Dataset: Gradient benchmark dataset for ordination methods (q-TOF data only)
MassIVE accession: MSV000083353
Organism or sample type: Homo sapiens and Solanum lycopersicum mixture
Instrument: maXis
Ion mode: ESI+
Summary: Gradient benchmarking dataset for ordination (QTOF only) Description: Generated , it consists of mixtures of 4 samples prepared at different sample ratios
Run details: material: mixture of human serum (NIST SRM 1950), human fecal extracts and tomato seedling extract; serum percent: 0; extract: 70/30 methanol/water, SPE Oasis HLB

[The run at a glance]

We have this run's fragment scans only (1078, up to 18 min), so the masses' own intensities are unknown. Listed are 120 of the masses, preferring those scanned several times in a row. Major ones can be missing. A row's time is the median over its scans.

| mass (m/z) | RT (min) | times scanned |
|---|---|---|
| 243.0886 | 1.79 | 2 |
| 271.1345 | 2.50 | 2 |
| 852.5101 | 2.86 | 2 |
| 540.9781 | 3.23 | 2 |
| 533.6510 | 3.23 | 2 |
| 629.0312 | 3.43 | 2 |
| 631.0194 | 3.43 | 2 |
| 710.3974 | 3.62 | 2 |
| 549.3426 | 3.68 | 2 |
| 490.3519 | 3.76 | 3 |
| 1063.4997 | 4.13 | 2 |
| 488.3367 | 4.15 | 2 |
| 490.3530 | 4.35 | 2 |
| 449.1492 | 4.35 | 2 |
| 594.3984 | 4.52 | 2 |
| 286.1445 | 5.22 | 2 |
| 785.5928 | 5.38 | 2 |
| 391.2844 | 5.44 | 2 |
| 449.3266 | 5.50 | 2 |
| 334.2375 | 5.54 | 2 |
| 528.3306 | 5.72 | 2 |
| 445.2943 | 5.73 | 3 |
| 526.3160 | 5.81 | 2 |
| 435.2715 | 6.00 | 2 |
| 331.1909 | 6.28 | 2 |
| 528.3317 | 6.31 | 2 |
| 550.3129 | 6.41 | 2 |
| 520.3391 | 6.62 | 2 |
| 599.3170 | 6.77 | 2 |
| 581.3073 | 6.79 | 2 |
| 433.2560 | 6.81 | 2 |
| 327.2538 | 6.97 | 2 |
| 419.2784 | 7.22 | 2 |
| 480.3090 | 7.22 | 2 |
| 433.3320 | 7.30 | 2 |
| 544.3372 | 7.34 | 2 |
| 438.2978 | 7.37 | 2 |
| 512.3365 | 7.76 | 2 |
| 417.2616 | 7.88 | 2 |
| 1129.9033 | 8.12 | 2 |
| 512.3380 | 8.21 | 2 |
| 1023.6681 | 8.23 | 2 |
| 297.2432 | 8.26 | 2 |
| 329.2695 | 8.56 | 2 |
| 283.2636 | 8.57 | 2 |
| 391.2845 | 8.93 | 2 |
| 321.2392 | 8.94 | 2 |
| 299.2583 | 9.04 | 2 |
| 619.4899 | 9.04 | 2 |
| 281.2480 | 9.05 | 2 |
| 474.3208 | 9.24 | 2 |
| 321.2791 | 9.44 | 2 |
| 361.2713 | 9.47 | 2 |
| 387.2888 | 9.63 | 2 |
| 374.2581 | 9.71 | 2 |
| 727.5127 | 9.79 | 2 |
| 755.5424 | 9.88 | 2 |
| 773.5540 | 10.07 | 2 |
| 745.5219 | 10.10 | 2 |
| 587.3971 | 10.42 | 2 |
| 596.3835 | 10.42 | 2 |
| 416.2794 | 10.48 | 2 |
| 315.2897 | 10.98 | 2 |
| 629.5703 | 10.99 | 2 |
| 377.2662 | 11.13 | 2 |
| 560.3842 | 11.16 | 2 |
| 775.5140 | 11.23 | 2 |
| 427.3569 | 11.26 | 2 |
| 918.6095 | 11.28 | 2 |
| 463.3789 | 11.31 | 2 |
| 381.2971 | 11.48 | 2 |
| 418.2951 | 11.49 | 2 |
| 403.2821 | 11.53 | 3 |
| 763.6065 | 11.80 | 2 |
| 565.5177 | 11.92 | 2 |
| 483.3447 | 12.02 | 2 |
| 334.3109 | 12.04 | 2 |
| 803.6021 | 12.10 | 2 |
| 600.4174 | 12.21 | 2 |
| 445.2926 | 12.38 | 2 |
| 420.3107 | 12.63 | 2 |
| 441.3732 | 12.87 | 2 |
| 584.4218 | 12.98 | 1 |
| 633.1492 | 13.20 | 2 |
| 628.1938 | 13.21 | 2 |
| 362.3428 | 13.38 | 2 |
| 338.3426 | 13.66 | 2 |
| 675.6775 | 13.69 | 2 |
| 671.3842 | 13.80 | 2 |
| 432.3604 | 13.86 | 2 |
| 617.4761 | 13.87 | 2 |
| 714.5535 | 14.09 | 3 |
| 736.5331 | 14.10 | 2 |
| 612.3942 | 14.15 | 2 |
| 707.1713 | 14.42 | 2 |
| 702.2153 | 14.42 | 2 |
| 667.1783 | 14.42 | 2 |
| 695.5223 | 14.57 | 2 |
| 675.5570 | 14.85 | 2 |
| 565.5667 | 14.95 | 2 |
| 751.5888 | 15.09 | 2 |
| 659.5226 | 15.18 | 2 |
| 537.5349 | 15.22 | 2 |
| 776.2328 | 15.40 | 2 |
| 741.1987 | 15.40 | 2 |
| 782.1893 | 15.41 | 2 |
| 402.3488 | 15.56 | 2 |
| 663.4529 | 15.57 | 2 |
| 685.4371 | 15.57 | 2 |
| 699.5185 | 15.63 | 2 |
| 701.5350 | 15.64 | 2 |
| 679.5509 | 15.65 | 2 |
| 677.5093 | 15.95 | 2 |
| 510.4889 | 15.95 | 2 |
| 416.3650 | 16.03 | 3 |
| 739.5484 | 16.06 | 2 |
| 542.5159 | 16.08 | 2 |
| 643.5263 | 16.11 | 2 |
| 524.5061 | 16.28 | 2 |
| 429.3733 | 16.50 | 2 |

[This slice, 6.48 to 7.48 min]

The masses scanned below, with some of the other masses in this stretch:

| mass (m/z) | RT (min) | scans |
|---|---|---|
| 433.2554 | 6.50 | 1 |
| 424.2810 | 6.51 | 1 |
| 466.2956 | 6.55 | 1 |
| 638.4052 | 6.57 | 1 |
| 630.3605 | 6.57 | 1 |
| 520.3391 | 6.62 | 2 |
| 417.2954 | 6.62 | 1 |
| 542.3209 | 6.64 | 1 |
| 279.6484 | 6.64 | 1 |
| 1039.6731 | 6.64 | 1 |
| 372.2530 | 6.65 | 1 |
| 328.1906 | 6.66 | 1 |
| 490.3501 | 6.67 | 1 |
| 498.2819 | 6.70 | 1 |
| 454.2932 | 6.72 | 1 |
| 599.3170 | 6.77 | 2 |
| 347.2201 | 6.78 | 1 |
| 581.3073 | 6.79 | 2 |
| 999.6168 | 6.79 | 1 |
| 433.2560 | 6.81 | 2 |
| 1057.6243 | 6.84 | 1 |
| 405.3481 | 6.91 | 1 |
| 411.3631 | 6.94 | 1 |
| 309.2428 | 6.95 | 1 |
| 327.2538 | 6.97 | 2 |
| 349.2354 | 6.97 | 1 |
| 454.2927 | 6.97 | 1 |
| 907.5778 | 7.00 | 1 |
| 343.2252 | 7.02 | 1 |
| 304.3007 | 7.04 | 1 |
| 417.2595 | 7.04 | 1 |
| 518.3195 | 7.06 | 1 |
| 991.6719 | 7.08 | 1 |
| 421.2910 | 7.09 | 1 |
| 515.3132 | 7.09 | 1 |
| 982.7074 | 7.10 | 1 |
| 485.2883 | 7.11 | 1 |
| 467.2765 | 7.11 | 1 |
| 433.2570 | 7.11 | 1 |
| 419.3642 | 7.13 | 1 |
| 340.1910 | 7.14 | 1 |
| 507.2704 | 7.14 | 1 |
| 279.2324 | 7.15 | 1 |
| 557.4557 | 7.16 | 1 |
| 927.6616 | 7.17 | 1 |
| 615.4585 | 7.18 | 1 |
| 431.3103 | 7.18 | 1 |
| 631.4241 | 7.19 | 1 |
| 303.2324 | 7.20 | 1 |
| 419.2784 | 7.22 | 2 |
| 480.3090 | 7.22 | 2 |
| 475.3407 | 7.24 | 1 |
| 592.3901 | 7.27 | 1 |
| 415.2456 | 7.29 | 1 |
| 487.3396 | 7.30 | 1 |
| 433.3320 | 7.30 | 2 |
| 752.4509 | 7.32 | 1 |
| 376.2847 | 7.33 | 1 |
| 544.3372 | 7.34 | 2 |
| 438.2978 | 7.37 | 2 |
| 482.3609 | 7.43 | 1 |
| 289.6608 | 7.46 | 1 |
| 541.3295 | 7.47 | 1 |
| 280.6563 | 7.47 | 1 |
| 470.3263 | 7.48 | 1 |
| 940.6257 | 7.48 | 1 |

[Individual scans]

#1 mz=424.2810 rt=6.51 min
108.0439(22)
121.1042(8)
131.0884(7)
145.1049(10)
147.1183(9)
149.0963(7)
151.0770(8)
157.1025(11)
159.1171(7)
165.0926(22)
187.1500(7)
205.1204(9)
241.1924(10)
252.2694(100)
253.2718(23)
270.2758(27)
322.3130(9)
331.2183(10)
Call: Tentative composition C20H43NO6P+. This scan alone may not settle the call.
Annotated peaks: 147.1183 C11H15+; 149.0963 C10H13O+; 151.0770 C9H11O2+; 157.1025 C12H13+; 159.1171 C12H15+; 165.0926 C10H13O2+; 187.1500 C14H19+; 252.2694 C17H34N+

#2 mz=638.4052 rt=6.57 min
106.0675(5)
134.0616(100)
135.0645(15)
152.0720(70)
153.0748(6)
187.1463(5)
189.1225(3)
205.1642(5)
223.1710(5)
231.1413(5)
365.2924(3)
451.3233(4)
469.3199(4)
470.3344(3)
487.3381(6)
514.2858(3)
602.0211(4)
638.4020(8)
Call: Tentatively CNc1ccccc1C(=O)OC1CC2(C)C(O)CC3(C)C(C(=O)CC4C5(C)CCC(O)C(C)(CO)C5CCC43C)C2CC1(C)C=O or a related isomer (C38H55NO7, [M+H]+). Class: Prenol lipids.
Candidates for C38H55NO7 [M+H]+, with the chance of each: CNc1ccccc1C(=O)OC1CC2(C)C(O)CC3(C)C(C(=O)CC4C5(C)CCC(O)C(C)(CO)C5CCC43C)C2CC1(C)C=O 26%; CNc1ccccc1C(=O)OC1CC2(C)C(O)CC3(C)C4(C)CCC5C(C)(CO)C(O)CCC5(C)C4CC4OC43C2CC1(C)C=O 18%; none of these 56%
Annotated peaks: 134.0616 C8H8NO+; 152.0720 C8H10NO2+; 223.1710 C14H23O2+; 487.3381 C37H43+; 638.4020 C38H56NO7+ (precursor)

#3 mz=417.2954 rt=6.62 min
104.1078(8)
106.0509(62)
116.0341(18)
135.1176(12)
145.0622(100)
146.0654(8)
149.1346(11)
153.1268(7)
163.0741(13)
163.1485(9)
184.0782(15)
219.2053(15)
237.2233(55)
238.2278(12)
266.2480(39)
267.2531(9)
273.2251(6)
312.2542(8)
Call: Likely formula C21H40N2O6 ([M+H]+, ion C21H41N2O6+).
Candidates for C21H40N2O6 [M+H]+, with the chance of each: CCCCCCCCCCCCCC(O)CC(=O)NCC(=O)NC(CO)C(=O)O (in silico) 17%; CC(C)CCCCCCCCCCC(O)CC(=O)NCC(=O)NC(CO)C(=O)O (in silico) 5%; none of these 78%
Annotated peaks: 104.1078 C5H14NO+; 106.0509 C3H8NO3+; 116.0341 C4H6NO3+; 135.1176 C10H15+; 145.0622 C5H9N2O3+; 163.1485 C12H19+; 237.2233 C16H29O+; 266.2480 C17H32NO+; 312.2542 C18H34NO3+

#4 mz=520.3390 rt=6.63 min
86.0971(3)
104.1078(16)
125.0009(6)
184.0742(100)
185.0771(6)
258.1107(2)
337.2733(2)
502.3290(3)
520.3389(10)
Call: [M+H]+ of LPC 18:2, C26H50NO7P (rule-based lipid annotation).
Annotated peaks: 104.1078 C5H14NO+; 125.0009 C2H6O4P+; 184.0742 C5H15NO4P+; 520.3389 C26H51NO7P+ (precursor)

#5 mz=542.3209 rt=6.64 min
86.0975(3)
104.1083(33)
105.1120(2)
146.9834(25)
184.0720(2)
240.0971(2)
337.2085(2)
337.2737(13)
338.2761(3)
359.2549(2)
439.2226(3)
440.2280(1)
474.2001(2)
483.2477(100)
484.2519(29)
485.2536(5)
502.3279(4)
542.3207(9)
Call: Elutes with scan 4, and together they fit one molecule, C26H50NO7P, as [M+H]+ there and [M+Na]+ here. So this ion is probably C26H50NNaO7P+.

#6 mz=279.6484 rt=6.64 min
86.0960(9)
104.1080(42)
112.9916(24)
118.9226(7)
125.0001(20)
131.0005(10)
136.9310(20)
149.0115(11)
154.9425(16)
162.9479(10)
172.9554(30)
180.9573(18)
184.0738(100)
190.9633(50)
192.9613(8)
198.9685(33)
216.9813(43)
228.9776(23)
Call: No annotation.

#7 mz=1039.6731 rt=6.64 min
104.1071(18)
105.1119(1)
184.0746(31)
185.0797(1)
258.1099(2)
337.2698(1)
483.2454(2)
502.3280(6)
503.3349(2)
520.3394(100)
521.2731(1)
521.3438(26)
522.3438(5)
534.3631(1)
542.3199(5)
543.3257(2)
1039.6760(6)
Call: Appears at about the same time as scan 4, and together they fit one molecule, C26H50NO7P, as [M+H]+ there and [2M+H]+ here. So this ion is probably C52H101N2O14P2+.

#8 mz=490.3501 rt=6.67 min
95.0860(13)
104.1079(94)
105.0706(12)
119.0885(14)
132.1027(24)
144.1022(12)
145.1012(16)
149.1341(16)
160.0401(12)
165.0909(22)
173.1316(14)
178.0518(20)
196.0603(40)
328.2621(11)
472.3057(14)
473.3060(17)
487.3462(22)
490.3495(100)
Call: Fragments with one fitting formula: 149.1341 C11H17+, 105.0706 C8H9+, 104.1079 C5H14NO+, 95.0860 C7H11+. Candidate ion formulas, none certain: C29H48NO5+ 0.11.

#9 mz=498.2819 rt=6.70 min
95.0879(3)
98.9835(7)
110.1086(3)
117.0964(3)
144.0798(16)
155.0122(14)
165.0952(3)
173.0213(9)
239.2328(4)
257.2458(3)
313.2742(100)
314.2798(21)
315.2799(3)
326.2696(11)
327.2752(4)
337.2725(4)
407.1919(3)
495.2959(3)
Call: Likely the lipid LPS 16:0 (C22H44NO9P, [M+H]+).
Annotated peaks: 155.0122 C3H8O5P+; 173.0213 C3H10O6P+; 313.2742 C19H37O3+; 326.2696 C19H36NO3+

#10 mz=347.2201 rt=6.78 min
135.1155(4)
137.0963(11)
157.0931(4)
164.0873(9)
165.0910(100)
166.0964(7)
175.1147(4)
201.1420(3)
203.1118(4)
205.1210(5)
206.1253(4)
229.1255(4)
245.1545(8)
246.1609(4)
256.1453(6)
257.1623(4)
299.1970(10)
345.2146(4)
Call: Likely formula C21H30O4 ([M+H]+, ion C21H31O4+). This scan alone may not settle the call.
Candidates for C21H30O4 [M+H]+, with the chance of each: CCOC(=O)C(C)=CCCC1(C)CCc2c(C)c(O)c(C)c(C)c2O1 13%; 7'-carboxy-alpha-tocotrienol, CC(=CCCC1(C)CCc2c(C)c(O)c(C)c(C)c2O1)CCC(=O)O 11%; none of these 76%
Annotated peaks: 137.0963 C9H13O+; 165.0910 C10H13O2+; 245.1545 C16H21O2+

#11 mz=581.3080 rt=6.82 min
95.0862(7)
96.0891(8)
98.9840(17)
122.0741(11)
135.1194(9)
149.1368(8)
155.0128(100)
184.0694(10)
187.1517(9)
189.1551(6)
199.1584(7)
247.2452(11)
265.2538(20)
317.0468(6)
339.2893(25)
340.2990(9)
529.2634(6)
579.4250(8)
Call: A weak lead: LPI 18:1, C27H51O12P, [M+H-H2O]+.
Annotated peaks: 95.0862 C7H11+; 98.9840 H4O4P+; 122.0741 C8H10O+•; 265.2538 C18H33O+; 339.2893 C21H39O3+

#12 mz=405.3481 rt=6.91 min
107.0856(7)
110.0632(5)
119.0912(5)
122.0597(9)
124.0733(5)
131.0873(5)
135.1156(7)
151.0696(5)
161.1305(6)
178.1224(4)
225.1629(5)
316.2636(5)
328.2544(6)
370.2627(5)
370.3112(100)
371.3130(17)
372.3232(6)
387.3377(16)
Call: Tentative composition C25H45N2O2+.
Annotated peaks: 107.0856 C8H11+; 122.0597 C7H8NO+; 131.0873 C10H11+; 316.2636 C21H34NO+ loss of C4H11NO; 370.3112 C25H40NO+ loss of H2O + NH3; 387.3377 C25H43N2O+ loss of H2O

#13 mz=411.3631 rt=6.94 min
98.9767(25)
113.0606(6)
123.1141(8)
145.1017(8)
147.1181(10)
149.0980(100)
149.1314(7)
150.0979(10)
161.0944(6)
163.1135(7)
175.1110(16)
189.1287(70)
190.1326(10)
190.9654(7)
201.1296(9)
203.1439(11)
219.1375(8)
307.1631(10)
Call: Tentative composition C29H47O+.
Candidates for C29H46O [M+H]+, with the chance of each: Stigmasta-4,6-dien-3-one, CCC(CCC(C)C1CCC2C3C=CC4=CC(=O)CCC4(C)C3CCC12C)C(C)C 15%; CC(C)CCCC(C)C1CCC2C3CCC4=CC(=O)C5(CC5)CC4(C)C3CCC12C 4%; C=C1C(=O)CC2CCC3(C)C4CCC5(C)C(C(C)CCCC(C)C)CCC5C4CC123 4%; CC=C(CCC(C)C1CCC2C3C(=O)C=C4CCCCC4(C)C3CCC12C)C(C)C (in silico) 3%; none of these 74%
Annotated peaks: 145.1017 C11H13+; 147.1181 C11H15+; 149.0980 C10H13O+; 163.1135 C11H15O+; 189.1287 C13H17O+; 201.1296 C14H17O+; 203.1439 C14H19O+

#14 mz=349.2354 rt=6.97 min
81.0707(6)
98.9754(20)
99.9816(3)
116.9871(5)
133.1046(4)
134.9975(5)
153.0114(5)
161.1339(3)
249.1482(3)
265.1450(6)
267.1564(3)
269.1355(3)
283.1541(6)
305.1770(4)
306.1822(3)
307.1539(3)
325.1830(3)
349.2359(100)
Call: The ion is C19H34NaO4+. Another ion of the same compound would help confirm this.

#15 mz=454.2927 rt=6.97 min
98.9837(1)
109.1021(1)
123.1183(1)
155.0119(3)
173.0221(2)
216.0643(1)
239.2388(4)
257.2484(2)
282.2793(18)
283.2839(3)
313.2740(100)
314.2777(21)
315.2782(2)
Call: Lipid: LPE 16:0 (C21H44NO7P, [M+H]+). Branching and the place of the chain on the backbone are not determined.
Annotated peaks: 282.2793 C18H36NO+; 313.2740 C19H37O3+

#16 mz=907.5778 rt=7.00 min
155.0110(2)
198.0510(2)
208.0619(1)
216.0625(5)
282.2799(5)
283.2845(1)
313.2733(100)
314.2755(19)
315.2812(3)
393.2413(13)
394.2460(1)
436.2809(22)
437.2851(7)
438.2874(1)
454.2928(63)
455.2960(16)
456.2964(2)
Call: Elutes with scan 15, and the two masses fit one molecule, C21H44NO7P, as [M+H]+ there and [2M+H]+ here. That would make the ion C42H89N2O14P2+.

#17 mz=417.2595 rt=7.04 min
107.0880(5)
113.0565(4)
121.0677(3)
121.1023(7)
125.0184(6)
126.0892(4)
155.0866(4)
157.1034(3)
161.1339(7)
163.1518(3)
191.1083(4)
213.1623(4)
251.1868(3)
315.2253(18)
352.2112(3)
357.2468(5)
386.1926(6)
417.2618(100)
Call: Tentative composition C23H38NaO5+. This scan alone may not settle the call.

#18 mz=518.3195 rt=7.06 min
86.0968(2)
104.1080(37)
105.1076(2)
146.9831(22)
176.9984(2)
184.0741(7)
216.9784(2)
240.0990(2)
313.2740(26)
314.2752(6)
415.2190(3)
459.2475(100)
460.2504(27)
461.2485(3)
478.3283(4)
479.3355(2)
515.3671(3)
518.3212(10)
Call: The ion is C24H50NNaO7P+.

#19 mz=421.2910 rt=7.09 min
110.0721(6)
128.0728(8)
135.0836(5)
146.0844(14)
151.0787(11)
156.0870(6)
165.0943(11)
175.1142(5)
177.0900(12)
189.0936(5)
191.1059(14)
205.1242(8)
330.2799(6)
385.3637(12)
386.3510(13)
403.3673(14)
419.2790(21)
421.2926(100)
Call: No confident match or formula.

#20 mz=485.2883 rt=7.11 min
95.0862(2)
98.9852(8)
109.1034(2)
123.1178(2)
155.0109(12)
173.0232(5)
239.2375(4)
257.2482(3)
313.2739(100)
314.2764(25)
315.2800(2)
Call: Lipid LPG 16:0 (C22H45O9P, [M+H]+), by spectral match. Compound class: lysophosphatidylglycerol.
Annotated peaks: 155.0109 C3H8O5P+; 239.2375 C16H31O+; 257.2482 C16H33O2+; 313.2739 C19H37O3+

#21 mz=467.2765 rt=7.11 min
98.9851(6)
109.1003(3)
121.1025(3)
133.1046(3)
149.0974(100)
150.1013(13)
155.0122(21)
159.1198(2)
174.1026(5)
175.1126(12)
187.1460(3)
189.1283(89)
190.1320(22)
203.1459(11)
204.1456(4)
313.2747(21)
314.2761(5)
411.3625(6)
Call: A weak lead: LPG 16:0, C22H45O9P, [M+H-H2O]+. Another ion of the same compound would help confirm this.
Annotated peaks: 98.9851 H4O4P+; 149.0974 C10H13O+; 155.0122 C3H8O5P+; 175.1126 C12H15O+; 189.1283 C13H17O+; 313.2747 C19H37O3+

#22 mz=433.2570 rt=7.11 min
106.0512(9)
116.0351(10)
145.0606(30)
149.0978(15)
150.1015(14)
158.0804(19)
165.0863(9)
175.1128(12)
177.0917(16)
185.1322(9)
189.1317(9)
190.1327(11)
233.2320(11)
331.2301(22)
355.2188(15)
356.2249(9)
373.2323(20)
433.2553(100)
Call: Tentative composition C23H38NaO6+. This scan alone may not settle the call.

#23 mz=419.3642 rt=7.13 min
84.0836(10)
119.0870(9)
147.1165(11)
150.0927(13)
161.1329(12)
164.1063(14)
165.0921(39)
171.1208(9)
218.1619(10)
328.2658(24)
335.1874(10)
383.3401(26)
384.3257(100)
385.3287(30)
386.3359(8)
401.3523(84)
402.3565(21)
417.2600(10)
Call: Tentative composition C26H47N2O2+.
Annotated peaks: 119.0870 C9H11+; 150.0927 C9H12NO+; 161.1329 C12H17+; 165.0921 C10H13O2+; 384.3257 C26H42NO+ loss of H2O + NH3; 401.3523 C26H45N2O+ loss of H2O

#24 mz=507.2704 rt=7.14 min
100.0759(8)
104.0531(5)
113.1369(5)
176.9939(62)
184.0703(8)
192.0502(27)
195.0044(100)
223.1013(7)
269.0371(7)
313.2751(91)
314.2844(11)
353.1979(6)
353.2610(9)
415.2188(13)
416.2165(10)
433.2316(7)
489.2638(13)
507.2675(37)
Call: Appears at about the same time as scan 20, and the two masses fit one molecule, C22H45O9P, as [M+H]+ there and [M+Na]+ here. Likely the lipid LPG 16:0 (C22H45O9P, [M+Na]+).
Annotated peaks: 176.9939 C3H7NaO5P+; 195.0044 C3H9NaO6P+; 313.2751 C19H37O3+; 489.2638 C22H43NaO8P+ loss of H2O; 507.2675 C22H45NaO9P+ (precursor)

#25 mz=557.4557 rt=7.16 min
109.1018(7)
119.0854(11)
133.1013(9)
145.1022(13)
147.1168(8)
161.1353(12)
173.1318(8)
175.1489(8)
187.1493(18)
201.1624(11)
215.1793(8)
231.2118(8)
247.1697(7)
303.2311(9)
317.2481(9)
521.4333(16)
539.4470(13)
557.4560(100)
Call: Tentative composition C36H61O4+.
Candidates for C36H60O4 [M+H]+, with the chance of each: CCC=CCC=CCC=CCC=CCC=CCCCCCC(=O)OC(CCCCCCCCCCC)CC(=O)O 8%; CCC=CCC=CCC=CCC=CCC=CCCCC(=O)OC(CCCCCCCCCCCCC)CC(=O)O 5%; none of these 87%
Annotated peaks: 109.1018 C8H13+; 119.0854 C9H11+; 133.1013 C10H13+; 145.1022 C11H13+; 147.1168 C11H15+; 175.1489 C13H19+; 187.1493 C14H19+; 215.1793 C16H23+; 231.2118 C17H27+; 247.1697 C16H23O2+; 317.2481 C21H33O2+; 539.4470 C36H59O3+ loss of H2O; 557.4560 C36H61O4+ (precursor)

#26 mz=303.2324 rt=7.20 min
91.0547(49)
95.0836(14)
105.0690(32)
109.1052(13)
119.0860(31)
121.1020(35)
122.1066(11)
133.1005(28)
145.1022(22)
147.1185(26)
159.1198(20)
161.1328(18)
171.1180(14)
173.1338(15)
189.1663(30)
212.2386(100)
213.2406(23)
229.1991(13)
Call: Tentative composition C20H31O2+. Possibly formed in the source.

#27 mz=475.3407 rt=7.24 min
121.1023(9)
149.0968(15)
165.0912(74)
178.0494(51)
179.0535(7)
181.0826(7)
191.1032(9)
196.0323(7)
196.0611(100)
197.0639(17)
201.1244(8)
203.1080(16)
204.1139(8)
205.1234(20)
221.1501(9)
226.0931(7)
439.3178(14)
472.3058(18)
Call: Tentative composition C29H47O5+. This scan alone may not settle the call. Some main peaks are unassigned, so the spectrum may be mixed.

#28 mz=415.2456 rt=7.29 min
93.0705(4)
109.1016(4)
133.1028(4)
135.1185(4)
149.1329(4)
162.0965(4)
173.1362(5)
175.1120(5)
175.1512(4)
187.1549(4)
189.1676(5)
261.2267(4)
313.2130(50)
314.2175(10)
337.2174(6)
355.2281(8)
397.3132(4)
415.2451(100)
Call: Tentative composition C23H36NaO5+. This scan alone may not settle the call.

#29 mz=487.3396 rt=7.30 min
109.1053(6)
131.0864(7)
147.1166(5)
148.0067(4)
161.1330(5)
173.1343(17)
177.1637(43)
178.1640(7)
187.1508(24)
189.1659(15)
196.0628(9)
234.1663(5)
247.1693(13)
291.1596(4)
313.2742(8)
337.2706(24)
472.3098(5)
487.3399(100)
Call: Fragments with one fitting formula: 173.1343 C13H17+, 161.1330 C12H17+, 131.0864 C10H11+.

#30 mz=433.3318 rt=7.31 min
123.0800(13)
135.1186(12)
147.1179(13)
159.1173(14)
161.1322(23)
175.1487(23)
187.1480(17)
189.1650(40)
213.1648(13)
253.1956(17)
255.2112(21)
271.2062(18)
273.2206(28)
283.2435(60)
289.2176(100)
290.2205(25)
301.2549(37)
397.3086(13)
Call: The ion is C27H45O4+. Class: Prenol lipids.
Annotated peaks: 135.1186 C10H15+; 147.1179 C11H15+; 159.1173 C12H15+; 175.1487 C13H19+; 187.1480 C14H19+; 189.1650 C14H21+; 213.1648 C16H21+; 255.2112 C19H27+; 271.2062 C19H27O+; 283.2435 C21H31+; 289.2176 C19H29O2+; 301.2549 C21H33O+

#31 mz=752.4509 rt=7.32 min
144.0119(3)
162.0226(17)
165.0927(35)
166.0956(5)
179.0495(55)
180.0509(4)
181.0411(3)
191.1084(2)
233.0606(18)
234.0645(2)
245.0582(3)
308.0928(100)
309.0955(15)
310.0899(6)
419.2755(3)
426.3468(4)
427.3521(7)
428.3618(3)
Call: Likely formula C39H65N3O9S ([M+H]+, ion C39H66N3O9S+).
Annotated peaks: 162.0226 C5H8NO3S+; 165.0927 C10H13O2+

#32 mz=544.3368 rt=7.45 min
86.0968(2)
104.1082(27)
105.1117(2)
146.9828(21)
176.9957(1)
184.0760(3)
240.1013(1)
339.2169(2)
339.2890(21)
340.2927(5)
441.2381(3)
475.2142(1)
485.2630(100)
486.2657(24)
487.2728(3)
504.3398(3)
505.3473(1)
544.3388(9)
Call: The ion is C26H52NNaO7P+.

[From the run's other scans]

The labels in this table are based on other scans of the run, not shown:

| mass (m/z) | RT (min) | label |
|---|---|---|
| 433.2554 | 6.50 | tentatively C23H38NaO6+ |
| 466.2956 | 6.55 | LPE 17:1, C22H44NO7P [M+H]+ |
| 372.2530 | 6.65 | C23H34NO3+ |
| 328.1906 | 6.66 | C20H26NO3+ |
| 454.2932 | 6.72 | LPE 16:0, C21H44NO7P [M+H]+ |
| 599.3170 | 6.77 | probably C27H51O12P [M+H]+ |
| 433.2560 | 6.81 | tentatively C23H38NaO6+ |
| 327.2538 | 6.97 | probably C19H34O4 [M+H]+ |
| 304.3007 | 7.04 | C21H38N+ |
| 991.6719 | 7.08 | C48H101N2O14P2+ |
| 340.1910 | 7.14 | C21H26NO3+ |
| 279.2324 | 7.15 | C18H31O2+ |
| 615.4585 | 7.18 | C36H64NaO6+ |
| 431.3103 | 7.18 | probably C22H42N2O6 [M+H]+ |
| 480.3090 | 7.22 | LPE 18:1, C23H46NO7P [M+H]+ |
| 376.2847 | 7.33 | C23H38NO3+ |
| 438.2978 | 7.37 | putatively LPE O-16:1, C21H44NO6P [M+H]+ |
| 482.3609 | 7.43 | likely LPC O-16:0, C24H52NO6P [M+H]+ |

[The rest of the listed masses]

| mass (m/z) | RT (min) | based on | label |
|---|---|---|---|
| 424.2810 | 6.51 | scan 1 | tentatively C20H43NO6P+ |
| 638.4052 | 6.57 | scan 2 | tentatively CNc1ccccc1C(=O)OC1CC2(C)C(O)CC3(C)C(C(=O)CC4C5(C)CCC(O)C(C)(CO)C5CCC43C)C2CC1(C)C=O or an isomer, C38H55NO7 [M+H]+ |
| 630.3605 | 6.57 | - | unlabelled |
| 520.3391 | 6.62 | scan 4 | LPC 18:2, C26H50NO7P [M+H]+ |
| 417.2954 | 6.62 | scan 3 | probably C21H40N2O6 [M+H]+ |
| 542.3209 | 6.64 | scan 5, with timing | probably [M+Na]+ of the molecule that gives 520.3391 (LPC 18:2) |
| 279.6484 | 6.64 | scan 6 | unlabelled |
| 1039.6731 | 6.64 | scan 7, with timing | probably [2M+H]+ of the molecule that gives 520.3391 (LPC 18:2) |
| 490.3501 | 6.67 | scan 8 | unlabelled |
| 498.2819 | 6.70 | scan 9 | likely LPS 16:0, C22H44NO9P [M+H]+ |
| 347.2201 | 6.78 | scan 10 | probably C21H30O4 [M+H]+ |
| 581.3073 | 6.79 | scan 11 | tentatively LPI 18:1, C27H51O12P [M+H-H2O]+ |
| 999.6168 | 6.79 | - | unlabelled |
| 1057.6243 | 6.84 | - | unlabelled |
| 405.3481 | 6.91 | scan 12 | tentatively C25H45N2O2+ |
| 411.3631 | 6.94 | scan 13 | tentatively C29H47O+ |
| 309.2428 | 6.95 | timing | probably [M+H-H2O]+ of the molecule that gives 327.2538 (C19H34O4) |
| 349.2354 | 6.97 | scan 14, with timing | probably [M+Na]+ of the molecule that gives 327.2538 (C19H34O4) |
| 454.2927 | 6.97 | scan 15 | LPE 16:0, C21H44NO7P [M+H]+ |
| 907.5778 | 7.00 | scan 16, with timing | probably [2M+H]+ of the molecule that gives 454.2927 (LPE 16:0) |
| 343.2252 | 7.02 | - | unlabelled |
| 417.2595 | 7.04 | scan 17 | tentatively C23H38NaO5+ |
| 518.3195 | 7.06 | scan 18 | probably C24H50NNaO7P+ |
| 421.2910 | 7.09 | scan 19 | unlabelled |
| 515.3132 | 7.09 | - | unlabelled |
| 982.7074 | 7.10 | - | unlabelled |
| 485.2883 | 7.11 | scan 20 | putatively LPG 16:0, C22H45O9P [M+H]+ |
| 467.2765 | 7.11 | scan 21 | tentatively LPG 16:0, C22H45O9P [M+H-H2O]+ |
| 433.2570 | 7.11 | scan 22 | tentatively C23H38NaO6+ |
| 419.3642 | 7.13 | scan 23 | tentatively C26H47N2O2+ |
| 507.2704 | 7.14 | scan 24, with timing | probably [M+Na]+ of the molecule that gives 485.2883 (putatively LPG 16:0) |
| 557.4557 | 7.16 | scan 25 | tentatively C36H61O4+ |
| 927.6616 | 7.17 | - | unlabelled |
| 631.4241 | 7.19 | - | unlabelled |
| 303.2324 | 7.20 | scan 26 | tentatively C20H31O2+ |
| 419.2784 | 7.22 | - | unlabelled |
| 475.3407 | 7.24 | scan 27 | tentatively C29H47O5+ (the spectrum may be mixed) |
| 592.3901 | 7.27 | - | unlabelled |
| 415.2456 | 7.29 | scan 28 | tentatively C23H36NaO5+ |
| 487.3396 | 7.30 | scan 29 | unlabelled |
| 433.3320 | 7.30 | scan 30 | C27H45O4+ |
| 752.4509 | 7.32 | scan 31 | probably C39H65N3O9S [M+H]+ |
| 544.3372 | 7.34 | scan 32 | probably C26H52NNaO7P+ |
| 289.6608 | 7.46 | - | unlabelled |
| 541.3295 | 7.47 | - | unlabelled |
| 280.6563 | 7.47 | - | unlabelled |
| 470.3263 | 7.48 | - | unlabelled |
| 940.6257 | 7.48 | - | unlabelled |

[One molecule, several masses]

- At 6.62 min, 3 masses probably come from one molecule, LPC 18:2 (C26H50NO7P): 520.3391 [M+H]+, 542.3209 [M+Na]+ and 1039.6731 [2M+H]+.
- At 6.97 min, 3 masses probably come from one molecule, C19H34O4: 327.2538 [M+H]+, 349.2354 [M+Na]+ and 309.2428 [M+H-H2O]+.
- At 6.97 min, 2 masses probably come from one molecule, LPE 16:0 (C21H44NO7P): 454.2927 [M+H]+ and 907.5778 [2M+H]+.
- At 7.11 min, 2 masses probably come from one molecule, putatively LPG 16:0 (C22H45O9P): 485.2883 [M+H]+ and 507.2704 [M+Na]+.